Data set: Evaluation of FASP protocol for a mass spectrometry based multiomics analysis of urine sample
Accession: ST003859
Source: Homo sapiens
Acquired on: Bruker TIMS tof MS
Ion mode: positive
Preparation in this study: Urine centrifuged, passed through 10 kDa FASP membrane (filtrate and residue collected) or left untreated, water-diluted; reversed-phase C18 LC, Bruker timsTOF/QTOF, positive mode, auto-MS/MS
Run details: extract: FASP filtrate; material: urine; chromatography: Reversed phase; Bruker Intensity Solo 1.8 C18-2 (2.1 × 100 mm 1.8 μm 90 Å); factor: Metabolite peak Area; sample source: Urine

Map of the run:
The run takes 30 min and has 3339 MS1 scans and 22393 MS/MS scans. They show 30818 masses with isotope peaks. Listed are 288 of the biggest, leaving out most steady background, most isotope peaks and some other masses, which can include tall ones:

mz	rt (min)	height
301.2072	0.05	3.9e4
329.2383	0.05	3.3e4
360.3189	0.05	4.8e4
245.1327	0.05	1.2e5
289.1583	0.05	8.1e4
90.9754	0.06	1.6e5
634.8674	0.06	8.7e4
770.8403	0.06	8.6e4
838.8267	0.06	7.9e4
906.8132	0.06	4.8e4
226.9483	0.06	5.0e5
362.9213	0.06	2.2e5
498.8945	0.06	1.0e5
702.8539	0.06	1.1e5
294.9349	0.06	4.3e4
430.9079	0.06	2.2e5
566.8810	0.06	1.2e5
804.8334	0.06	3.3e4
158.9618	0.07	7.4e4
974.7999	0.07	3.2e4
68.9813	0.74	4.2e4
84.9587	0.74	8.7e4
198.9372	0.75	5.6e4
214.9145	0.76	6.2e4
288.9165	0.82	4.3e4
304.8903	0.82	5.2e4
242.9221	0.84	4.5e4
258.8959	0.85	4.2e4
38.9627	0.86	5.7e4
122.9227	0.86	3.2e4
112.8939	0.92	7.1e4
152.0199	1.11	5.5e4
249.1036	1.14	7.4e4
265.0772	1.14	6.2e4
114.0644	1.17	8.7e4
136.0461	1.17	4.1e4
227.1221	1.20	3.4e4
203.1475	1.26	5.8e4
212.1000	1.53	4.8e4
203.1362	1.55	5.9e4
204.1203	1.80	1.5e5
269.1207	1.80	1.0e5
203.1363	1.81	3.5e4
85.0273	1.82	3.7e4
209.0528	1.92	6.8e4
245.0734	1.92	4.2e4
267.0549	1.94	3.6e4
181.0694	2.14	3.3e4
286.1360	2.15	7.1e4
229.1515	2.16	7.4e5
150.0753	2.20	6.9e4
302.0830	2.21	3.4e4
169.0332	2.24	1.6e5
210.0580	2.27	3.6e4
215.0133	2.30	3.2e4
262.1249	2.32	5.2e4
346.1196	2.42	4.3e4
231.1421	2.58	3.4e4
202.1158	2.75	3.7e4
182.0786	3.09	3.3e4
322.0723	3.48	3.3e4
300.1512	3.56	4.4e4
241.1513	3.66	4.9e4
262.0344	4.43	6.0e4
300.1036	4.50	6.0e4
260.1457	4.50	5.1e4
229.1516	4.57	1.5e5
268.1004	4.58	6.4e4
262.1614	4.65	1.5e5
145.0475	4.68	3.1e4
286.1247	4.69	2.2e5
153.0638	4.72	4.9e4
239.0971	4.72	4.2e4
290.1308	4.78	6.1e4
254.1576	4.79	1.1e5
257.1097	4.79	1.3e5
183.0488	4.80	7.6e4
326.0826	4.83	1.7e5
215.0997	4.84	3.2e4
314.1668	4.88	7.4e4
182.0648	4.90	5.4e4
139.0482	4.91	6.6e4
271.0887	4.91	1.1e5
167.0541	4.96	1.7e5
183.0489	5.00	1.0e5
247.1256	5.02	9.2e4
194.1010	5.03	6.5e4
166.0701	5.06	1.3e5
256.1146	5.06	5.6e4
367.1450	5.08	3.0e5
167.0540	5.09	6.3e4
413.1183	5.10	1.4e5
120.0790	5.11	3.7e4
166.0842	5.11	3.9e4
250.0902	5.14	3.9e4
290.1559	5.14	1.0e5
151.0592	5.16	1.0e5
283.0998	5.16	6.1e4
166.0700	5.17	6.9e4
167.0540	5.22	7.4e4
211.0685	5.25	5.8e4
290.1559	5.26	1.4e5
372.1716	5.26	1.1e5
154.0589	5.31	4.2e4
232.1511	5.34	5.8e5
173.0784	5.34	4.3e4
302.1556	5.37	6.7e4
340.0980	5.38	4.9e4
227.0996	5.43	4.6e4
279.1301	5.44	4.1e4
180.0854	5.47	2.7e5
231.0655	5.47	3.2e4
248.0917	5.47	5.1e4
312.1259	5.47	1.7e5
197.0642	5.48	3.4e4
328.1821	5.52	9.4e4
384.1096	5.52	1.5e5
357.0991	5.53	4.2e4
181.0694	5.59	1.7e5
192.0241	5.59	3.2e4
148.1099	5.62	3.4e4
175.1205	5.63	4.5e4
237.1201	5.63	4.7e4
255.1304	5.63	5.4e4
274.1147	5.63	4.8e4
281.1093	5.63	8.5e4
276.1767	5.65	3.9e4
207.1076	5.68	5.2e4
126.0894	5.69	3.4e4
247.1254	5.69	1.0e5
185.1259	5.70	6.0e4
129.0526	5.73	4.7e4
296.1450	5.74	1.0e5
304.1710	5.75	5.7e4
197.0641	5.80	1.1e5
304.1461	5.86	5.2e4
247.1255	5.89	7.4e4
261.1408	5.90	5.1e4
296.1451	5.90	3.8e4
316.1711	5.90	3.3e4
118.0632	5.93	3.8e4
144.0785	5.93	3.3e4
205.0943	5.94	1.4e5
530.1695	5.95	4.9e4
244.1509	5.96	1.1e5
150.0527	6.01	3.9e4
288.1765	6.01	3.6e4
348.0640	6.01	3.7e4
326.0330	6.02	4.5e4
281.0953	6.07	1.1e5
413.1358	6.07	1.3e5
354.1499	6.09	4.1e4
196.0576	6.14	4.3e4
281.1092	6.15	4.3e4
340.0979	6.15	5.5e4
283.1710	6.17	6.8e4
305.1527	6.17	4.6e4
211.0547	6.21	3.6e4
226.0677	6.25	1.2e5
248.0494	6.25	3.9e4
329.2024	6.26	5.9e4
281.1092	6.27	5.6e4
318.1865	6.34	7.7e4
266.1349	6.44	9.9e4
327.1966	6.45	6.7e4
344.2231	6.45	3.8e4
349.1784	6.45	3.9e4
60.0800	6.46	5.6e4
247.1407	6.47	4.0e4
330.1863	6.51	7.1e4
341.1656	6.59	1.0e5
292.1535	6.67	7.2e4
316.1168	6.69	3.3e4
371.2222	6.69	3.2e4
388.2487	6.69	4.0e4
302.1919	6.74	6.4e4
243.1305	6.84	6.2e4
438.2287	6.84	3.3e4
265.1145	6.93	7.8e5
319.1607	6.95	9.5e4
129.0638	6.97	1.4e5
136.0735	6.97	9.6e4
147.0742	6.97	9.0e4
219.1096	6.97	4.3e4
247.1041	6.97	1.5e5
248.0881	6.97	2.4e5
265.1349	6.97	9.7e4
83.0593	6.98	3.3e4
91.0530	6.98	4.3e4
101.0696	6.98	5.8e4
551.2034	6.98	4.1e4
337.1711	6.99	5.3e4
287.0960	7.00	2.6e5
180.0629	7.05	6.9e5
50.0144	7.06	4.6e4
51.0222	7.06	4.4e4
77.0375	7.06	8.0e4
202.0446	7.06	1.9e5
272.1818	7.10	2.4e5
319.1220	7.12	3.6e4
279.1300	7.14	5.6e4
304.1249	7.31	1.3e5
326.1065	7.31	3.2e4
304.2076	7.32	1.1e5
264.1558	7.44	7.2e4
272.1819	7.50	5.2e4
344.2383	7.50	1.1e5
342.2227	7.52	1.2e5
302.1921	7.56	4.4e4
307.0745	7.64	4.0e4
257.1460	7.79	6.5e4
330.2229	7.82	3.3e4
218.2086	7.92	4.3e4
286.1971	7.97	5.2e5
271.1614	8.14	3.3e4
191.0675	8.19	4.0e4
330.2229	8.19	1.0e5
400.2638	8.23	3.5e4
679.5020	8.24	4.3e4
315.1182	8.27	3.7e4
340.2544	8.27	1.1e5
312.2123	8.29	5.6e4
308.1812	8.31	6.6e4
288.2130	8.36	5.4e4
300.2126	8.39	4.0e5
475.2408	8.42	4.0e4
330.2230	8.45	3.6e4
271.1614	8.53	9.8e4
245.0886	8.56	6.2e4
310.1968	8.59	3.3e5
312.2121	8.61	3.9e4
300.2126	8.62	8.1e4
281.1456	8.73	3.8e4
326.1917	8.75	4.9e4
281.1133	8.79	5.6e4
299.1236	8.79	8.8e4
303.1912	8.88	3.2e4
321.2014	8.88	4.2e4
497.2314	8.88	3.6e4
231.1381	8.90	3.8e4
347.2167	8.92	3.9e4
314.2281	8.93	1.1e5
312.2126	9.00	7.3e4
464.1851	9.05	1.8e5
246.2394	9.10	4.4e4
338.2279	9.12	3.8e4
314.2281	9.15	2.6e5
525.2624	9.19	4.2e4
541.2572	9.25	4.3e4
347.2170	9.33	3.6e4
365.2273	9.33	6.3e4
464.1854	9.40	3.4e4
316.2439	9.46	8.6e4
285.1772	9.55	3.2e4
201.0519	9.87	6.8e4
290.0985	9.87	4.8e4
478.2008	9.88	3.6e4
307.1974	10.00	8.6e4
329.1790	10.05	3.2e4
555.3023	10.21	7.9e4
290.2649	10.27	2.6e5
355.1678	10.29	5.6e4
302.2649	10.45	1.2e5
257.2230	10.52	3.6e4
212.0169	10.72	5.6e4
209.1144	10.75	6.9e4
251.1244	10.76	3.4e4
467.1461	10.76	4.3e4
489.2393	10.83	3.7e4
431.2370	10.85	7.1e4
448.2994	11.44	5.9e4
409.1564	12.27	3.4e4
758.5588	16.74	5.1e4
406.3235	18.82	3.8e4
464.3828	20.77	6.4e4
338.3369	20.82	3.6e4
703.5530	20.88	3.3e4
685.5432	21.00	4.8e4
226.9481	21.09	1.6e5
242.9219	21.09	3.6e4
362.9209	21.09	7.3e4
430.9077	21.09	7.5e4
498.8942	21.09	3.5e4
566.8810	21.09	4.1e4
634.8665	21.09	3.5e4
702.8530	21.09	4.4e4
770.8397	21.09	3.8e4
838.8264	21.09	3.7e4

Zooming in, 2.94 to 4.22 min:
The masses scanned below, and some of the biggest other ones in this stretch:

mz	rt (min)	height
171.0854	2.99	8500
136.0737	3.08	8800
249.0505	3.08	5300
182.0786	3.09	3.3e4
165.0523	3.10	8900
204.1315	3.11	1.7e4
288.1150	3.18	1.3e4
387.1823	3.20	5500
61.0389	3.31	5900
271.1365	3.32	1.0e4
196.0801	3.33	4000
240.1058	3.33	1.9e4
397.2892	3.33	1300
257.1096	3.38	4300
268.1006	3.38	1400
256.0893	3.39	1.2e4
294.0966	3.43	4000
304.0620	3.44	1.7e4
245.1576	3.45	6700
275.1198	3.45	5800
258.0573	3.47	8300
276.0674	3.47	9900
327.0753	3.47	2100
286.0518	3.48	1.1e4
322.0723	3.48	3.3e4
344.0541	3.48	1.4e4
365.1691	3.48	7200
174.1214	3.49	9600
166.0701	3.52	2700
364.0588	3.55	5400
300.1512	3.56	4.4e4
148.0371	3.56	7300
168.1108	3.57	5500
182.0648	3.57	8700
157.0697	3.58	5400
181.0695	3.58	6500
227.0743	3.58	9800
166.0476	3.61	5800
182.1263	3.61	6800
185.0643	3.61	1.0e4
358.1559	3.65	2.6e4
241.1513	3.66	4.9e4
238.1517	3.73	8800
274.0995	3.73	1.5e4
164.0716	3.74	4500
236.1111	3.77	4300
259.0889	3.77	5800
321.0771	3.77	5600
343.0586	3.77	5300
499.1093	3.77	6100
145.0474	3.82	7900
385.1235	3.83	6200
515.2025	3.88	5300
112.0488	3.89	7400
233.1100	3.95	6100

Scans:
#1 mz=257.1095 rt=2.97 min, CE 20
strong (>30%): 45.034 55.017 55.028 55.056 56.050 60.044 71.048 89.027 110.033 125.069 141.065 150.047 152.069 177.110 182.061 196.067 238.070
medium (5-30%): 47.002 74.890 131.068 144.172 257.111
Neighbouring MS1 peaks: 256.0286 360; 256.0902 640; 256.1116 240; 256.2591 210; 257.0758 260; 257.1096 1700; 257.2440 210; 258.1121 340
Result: Mass differences fit C5H8O4 to 125.069. Fragments with one fitting formula: 110.033 C4H4N3O+, 60.044 C2H6NO+, 56.050 C3H6N+, 55.028 C2H3N2+, 55.017 C3H3O+, 45.034 C2H5O+.

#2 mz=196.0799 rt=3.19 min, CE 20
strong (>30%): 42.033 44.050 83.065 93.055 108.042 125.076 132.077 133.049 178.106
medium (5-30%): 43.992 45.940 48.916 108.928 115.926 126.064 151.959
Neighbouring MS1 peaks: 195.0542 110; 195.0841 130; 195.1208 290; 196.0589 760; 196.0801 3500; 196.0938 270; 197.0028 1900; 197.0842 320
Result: Ion formula probably C7H10N5O2+. A better scan would help confirm this.

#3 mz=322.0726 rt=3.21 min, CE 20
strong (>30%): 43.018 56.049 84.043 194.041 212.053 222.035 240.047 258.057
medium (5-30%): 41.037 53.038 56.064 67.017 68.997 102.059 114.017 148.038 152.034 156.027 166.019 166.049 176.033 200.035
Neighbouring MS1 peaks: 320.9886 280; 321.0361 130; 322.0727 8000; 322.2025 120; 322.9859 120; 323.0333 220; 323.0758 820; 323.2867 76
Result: C11H16NO10+; most likely C11H15NO10 as [M+H]+. No structure assigned. A better scan would help confirm this. (p = 0.92).
Assigned peaks:
240.047: C10H10NO6+
212.053: C9H10NO5+
176.033: C9H6NO3+
166.049: C8H8NO3+
156.027: C6H6NO4+
152.034: C7H6NO3+
148.038: C8H6NO2+
114.017: C4H4NO3+
84.043: C4H6NO+
68.997: C3HO2+
67.017: C4H3O+
56.049: C3H6N+
53.038: C4H5+
43.018: C2H3O+
41.037: C3H5+
Ranked candidates for C11H15NO10 [M+H]+:
O=C(O)CCC(NC(=O)CC(O)(CC(=O)O)C(=O)O)C(=O)O (9%)
O=C(O)CCC(NC(=O)C(O)(CC(=O)O)CC(=O)O)C(=O)O (6%)
other (85%)

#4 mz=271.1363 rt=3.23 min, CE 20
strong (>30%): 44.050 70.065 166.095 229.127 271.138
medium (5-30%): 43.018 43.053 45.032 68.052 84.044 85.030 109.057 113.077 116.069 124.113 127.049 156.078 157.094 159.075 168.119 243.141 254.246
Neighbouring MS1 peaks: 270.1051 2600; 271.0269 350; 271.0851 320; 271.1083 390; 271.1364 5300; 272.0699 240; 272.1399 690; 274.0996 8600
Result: Ion formula probably C11H19N4O4+. A better scan would help confirm this. (p = 0.75).
Assigned peaks:
271.138: C11H19N4O4+ precursor
229.127: C9H17N4O3+ loss of C2H2O
166.095: C8H12N3O+
159.075: C6H11N2O3+
127.049: C5H7N2O2+
124.113: C8H14N+
84.044: C4H6NO+
70.065: C4H8N+
45.032: C2H5O+
44.050: C2H6N+
43.053: C3H7+
43.018: C2H3O+

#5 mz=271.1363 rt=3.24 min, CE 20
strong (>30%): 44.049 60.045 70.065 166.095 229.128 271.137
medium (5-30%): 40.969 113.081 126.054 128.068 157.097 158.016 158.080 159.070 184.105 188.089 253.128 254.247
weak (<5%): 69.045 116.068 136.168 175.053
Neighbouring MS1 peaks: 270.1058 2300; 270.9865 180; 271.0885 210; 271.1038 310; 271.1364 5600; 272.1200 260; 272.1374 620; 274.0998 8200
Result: Ion formula probably C11H19N4O4+. A better scan would help confirm this. (p = 0.80).
Assigned peaks:
271.137: C11H19N4O4+ precursor
253.128: C11H17N4O3+ loss of H2O
229.128: C9H17N4O3+ loss of C2H2O
166.095: C8H12N3O+
158.080: C7H12NO3+
157.097: C7H13N2O2+
126.054: C6H8NO2+
113.081: C4H9N4+
70.065: C4H8N+
60.045: C2H6NO+
44.049: C2H6N+

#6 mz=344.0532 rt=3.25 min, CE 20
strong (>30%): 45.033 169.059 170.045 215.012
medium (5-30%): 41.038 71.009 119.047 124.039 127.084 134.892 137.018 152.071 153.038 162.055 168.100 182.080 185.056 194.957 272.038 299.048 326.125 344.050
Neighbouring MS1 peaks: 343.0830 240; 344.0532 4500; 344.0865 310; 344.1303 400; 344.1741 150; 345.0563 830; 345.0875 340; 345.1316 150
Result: Comes out with scan 3, and the two masses fit one molecule, C11H15NO10, as [M+H]+ there and [M+Na]+ here. So this ion is probably C11H15NNaO10+.
Assigned peaks:
185.056: C10H10NaO2+
170.045: C7H8NO4+
162.055: C9H8NO2+
153.038: C4H9O6+
152.071: C8H10NO2+
124.039: C6H6NO2+
71.009: CH4NaO2+
45.033: C2H5O+
41.038: C3H5+

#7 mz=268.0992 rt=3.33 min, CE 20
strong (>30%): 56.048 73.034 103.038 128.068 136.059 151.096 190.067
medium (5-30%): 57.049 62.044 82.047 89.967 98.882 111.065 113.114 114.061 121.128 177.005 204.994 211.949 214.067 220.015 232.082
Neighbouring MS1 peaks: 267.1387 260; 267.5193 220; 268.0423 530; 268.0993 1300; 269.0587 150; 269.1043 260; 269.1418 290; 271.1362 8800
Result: Mass differences fit 3 H2O to 214.067, C5H8O4 to 136.059. Fragments with one fitting formula: 56.048 C3H6N+.

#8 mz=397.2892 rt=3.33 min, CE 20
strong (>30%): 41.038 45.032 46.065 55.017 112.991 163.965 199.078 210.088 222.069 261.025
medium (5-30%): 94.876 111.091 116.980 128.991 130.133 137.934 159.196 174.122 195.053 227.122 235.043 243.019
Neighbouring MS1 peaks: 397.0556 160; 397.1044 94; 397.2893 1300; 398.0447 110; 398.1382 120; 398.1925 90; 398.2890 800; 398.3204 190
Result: Fragments with one fitting formula: 130.133 C6H16N3+, 55.017 C3H3O+, 46.065 C2H8N+, 45.032 C2H5O+, 41.038 C3H5+.

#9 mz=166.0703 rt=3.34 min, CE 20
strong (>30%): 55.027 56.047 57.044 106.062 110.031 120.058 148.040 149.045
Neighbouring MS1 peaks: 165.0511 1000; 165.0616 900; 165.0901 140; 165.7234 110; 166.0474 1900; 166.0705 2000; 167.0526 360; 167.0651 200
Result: C6H8N5O+; most likely C6H7N5O as [M+H]+. No structure assigned. Some main peaks are unassigned, so the spectrum may be mixed. The spectrum may be mixed.

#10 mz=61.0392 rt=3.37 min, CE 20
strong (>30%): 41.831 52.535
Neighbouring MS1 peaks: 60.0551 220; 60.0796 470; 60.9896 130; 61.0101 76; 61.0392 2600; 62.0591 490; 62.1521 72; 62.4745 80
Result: The ion is CH5N2O+. A better scan would help confirm this. Some main peaks are unassigned, so the spectrum may be mixed.

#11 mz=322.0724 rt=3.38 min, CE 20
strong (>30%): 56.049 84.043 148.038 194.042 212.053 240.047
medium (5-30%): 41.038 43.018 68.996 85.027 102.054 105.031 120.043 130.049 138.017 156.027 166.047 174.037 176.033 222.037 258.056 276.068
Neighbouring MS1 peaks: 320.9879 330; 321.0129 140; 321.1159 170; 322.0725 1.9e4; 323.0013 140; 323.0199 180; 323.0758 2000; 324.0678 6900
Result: C11H16NO10+; most likely C11H15NO10 as [M+H]+. No structure assigned. (p = 0.98). Likely class: Carboxylic acids and derivatives.
Assigned peaks:
276.068: C10H14NO8+ loss of CH2O2
240.047: C10H10NO6+
222.037: C10H8NO5+
212.053: C9H10NO5+
194.042: C9H8NO4+
176.033: C9H6NO3+
174.037: C6H8NO5+
166.047: C8H8NO3+
156.027: C6H6NO4+
148.038: C8H6NO2+
138.017: C6H4NO3+
130.049: C5H8NO3+
120.043: C7H6NO+
105.031: C7H5O+
102.054: C4H8NO2+
85.027: C4H5O2+
84.043: C4H6NO+
68.996: C3HO2+
56.049: C3H6N+
43.018: C2H3O+
41.038: C3H5+
Ranked candidates for C11H15NO10 [M+H]+:
O=C(O)CCC(NC(=O)CC(O)(CC(=O)O)C(=O)O)C(=O)O (10%)
O=C(O)CCC(NC(=O)C(O)(CC(=O)O)CC(=O)O)C(=O)O (7%)
other (83%)

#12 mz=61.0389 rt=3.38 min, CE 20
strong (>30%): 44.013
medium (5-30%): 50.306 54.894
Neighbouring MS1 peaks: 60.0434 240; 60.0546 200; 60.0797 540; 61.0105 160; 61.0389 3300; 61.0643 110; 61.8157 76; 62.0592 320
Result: [M+H]+ of CH4N2O, probably Urea, NC(N)=O. A better scan would help confirm this. (p = 0.74).
Assigned peaks:
44.013: CH2NO+ loss of NH3
Ranked candidates for CH4N2O [M+H]+:
Urea, NC(N)=O (74%)
other (26%)

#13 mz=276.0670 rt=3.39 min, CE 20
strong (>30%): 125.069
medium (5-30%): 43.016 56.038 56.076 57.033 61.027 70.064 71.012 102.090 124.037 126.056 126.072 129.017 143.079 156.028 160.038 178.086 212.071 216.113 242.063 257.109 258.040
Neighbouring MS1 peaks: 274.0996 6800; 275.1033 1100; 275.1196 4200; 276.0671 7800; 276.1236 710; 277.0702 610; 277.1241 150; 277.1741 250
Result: Comes out with scan 11, whose fragments include this mass, so it may be a piece formed before the scan. Going by this scan only: Fragments with one fitting formula: 71.012 C3H3O2+, 70.064 C4H8N+, 61.027 C2H5O2+, 57.033 C3H5O+, 43.016 C2H3O+.

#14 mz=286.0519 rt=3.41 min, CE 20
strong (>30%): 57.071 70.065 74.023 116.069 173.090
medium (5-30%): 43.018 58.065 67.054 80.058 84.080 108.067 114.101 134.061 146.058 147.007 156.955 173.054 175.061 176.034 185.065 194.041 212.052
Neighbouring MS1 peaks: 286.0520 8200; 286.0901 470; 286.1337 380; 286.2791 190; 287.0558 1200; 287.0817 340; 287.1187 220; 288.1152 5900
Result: Mass differences fit C2H2O3 to 212.052. Fragments with one fitting formula: 116.069 C5H10NO2+, 84.080 C5H10N+, 74.023 C2H4NO2+, 70.065 C4H8N+, 58.065 C3H8N+, 57.071 C4H9+, 43.018 C2H3O+. Often a marker: 84.080 (lysine or pipecolate immonium), 70.065 (proline immonium); isomers are possible.

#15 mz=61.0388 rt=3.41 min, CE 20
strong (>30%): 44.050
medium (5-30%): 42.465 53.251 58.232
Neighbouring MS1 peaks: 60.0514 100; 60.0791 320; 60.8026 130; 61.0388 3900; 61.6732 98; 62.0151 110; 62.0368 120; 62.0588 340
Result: The ion is CH5N2O+. A better scan would help confirm this. Some main peaks are unassigned, so the spectrum may be mixed.

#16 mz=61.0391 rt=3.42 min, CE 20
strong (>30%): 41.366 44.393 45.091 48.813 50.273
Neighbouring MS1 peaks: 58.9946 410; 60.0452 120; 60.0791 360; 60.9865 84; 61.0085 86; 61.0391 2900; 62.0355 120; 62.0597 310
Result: The ion is CH5N2O+. A better scan would help confirm this. Some main peaks are unassigned, so the spectrum may be mixed.

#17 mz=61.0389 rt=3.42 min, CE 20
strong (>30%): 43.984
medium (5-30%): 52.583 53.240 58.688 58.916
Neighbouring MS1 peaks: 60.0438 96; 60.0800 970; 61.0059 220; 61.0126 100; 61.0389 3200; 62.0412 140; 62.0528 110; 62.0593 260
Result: The ion is CH5N2O+. A better scan would help confirm this. Some main peaks are unassigned, so the spectrum may be mixed.

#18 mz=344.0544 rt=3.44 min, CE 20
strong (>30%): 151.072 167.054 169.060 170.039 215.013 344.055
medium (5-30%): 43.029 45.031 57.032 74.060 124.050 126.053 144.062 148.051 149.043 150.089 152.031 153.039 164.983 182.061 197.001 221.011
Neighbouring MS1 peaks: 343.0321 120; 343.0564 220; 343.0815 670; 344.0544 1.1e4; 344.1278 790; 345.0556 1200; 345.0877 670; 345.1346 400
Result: This mass peaks at the same time as that of scan 3, and together they fit one molecule, C11H15NO10, as [M+H]+ there and [M+Na]+ here. The ion is then C11H15NNaO10+.
Assigned peaks:
344.055: C11H15NNaO10+ precursor
215.013: C6H8NaO7+
169.060: C10H10NaO+
167.054: C5H11O6+
153.039: C4H9O6+
152.031: C5H7NNaO3+
151.072: C7H12NaO2+
149.043: C5H9O5+
144.062: C4H11NNaO3+
74.060: C3H8NO+
57.032: C3H5O+

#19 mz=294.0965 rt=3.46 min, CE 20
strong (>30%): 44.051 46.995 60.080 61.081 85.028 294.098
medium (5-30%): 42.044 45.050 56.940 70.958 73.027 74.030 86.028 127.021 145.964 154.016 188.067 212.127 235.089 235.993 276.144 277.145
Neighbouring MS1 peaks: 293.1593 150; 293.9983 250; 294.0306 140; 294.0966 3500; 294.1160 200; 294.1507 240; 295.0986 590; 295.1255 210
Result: Fragments with one fitting formula: 73.027 C3H5O2+, 60.080 C3H10N+.

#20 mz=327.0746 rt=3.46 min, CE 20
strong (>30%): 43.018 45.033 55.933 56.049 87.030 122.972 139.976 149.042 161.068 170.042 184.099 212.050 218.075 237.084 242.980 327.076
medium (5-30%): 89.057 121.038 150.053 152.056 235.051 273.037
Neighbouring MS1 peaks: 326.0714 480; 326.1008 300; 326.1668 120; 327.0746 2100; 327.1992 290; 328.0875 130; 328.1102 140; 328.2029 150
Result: Fragments with one fitting formula: 56.049 C3H6N+, 45.033 C2H5O+, 43.018 C2H3O+.

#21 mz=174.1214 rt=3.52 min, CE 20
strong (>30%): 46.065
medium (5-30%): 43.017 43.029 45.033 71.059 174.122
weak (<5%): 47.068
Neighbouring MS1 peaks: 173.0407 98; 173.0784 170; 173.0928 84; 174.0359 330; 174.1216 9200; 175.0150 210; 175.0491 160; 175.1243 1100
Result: C7H16N3O2+; most likely C7H15N3O2 as [M+H]+. No structure assigned. (p = 0.89). Likely class: Carboxylic acids and derivatives.
Assigned peaks:
174.122: C7H16N3O2+ precursor
71.059: C3H7N2+
46.065: C2H8N+
45.033: C2H5O+
43.017: C2H3O+
Ranked candidates for C7H15N3O2 [M+H]+:
4-[[amino(dimethylamino)methylidene]amino]butanoic acid, CN(C)C(N)=NCCCC(=O)O (45%)
other (55%)

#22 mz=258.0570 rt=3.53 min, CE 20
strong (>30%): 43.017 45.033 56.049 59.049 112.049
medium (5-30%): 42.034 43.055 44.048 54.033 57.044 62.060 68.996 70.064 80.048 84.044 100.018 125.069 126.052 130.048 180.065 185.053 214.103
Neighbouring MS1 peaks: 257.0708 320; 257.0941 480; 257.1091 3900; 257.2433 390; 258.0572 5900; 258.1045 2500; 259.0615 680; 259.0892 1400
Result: This mass peaks at the same time as that of scan 3, whose fragments include this mass, so it may be a piece formed before the scan. Going by this scan only: Ion formula probably C10H12NO7+. Possibly formed in the source. (p = 0.77).
Assigned peaks:
180.065: C9H10NO3+ loss of CH2O4
130.048: C5H8NO3+
84.044: C4H6NO+
80.048: C5H6N+
70.064: C4H8N+
68.996: C3HO2+
62.060: C2H8NO+
59.049: C3H7O+
56.049: C3H6N+
54.033: C3H4N+
45.033: C2H5O+
44.048: C2H6N+
43.055: C3H7+
43.017: C2H3O+
42.034: C2H4N+

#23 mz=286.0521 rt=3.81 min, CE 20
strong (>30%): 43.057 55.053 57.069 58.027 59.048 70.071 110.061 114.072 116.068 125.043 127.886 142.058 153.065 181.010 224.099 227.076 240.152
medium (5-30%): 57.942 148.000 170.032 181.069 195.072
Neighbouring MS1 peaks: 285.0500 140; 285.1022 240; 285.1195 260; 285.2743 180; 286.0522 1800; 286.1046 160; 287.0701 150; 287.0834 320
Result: Fragments with one fitting formula: 116.068 C5H10NO2+, 59.048 C3H7O+, 58.027 C2H4NO+, 57.069 C4H9+, 55.053 C4H7+.

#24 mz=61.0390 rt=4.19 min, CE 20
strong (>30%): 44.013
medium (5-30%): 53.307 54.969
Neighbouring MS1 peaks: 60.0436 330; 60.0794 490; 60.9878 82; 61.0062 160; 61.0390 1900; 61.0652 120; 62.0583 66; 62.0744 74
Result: Ion formula probably CH5N2O+. (p = 0.54).
Assigned peaks:
44.013: CH2NO+ loss of NH3
Ranked candidates for CH4N2O [M+H]+:
Urea, NC(N)=O (11%)
Formylhydrazine, NNC=O (4%)
other (85%)

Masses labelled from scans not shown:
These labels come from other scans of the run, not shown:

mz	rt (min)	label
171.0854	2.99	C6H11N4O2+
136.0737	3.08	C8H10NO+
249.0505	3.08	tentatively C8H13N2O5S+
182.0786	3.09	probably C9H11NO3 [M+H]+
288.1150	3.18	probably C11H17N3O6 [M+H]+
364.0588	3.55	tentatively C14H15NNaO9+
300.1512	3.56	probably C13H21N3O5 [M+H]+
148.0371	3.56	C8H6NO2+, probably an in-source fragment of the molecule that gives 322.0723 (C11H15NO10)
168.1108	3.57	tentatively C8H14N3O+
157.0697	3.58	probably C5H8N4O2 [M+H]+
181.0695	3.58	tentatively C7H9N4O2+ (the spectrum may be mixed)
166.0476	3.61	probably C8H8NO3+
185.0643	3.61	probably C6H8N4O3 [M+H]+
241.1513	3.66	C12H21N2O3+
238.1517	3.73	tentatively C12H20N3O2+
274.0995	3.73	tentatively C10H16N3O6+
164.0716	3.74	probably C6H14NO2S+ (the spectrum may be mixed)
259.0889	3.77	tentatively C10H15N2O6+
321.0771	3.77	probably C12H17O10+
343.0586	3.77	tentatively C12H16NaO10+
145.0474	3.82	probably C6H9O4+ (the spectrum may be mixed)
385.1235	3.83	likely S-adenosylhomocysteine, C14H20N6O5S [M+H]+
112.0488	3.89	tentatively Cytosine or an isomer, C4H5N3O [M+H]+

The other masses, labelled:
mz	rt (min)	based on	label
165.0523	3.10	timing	probably [M+H-NH3]+ of the molecule that gives 182.0786 (C9H11NO3)
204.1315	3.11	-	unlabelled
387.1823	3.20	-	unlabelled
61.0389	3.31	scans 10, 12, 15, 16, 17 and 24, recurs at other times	likely Urea, CH4N2O [M+H]+ (perhaps background, or a peak's tail)
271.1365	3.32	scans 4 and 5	tentatively C11H19N4O4+
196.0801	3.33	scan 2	tentatively C7H10N5O2+
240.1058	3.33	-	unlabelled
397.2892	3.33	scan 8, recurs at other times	unlabelled (perhaps background, or a peak's tail)
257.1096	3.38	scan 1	unlabelled
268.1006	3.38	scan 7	unlabelled
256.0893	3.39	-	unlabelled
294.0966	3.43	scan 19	unlabelled
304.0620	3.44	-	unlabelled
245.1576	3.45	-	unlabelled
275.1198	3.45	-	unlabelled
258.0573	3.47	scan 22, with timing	C10H12NO7+, probably an in-source fragment of the molecule that gives 322.0723 (C11H15NO10)
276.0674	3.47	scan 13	unlabelled
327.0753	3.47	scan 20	unlabelled
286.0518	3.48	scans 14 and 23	unlabelled
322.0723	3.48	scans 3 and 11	probably C11H15NO10 [M+H]+
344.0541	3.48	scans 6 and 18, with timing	probably [M+Na]+ of the molecule that gives 322.0723 (C11H15NO10)
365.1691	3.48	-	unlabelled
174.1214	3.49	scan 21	probably C7H15N3O2 [M+H]+
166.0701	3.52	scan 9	probably C6H7N5O [M+H]+ (the spectrum may be mixed)
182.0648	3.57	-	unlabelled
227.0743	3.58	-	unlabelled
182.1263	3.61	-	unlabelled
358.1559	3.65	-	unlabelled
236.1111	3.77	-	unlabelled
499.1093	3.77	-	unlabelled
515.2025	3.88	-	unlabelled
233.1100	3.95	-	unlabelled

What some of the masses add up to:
- At 3.09 min, 2 masses probably come from one molecule, C9H11NO3: 182.0786 [M+H]+ and 165.0523 [M+H-NH3]+.
- At 3.48 min, 4 masses probably come from one molecule, C11H15NO10: 322.0723 [M+H]+, 344.0541 [M+Na]+, 148.0371 fragment and 258.0573 fragment.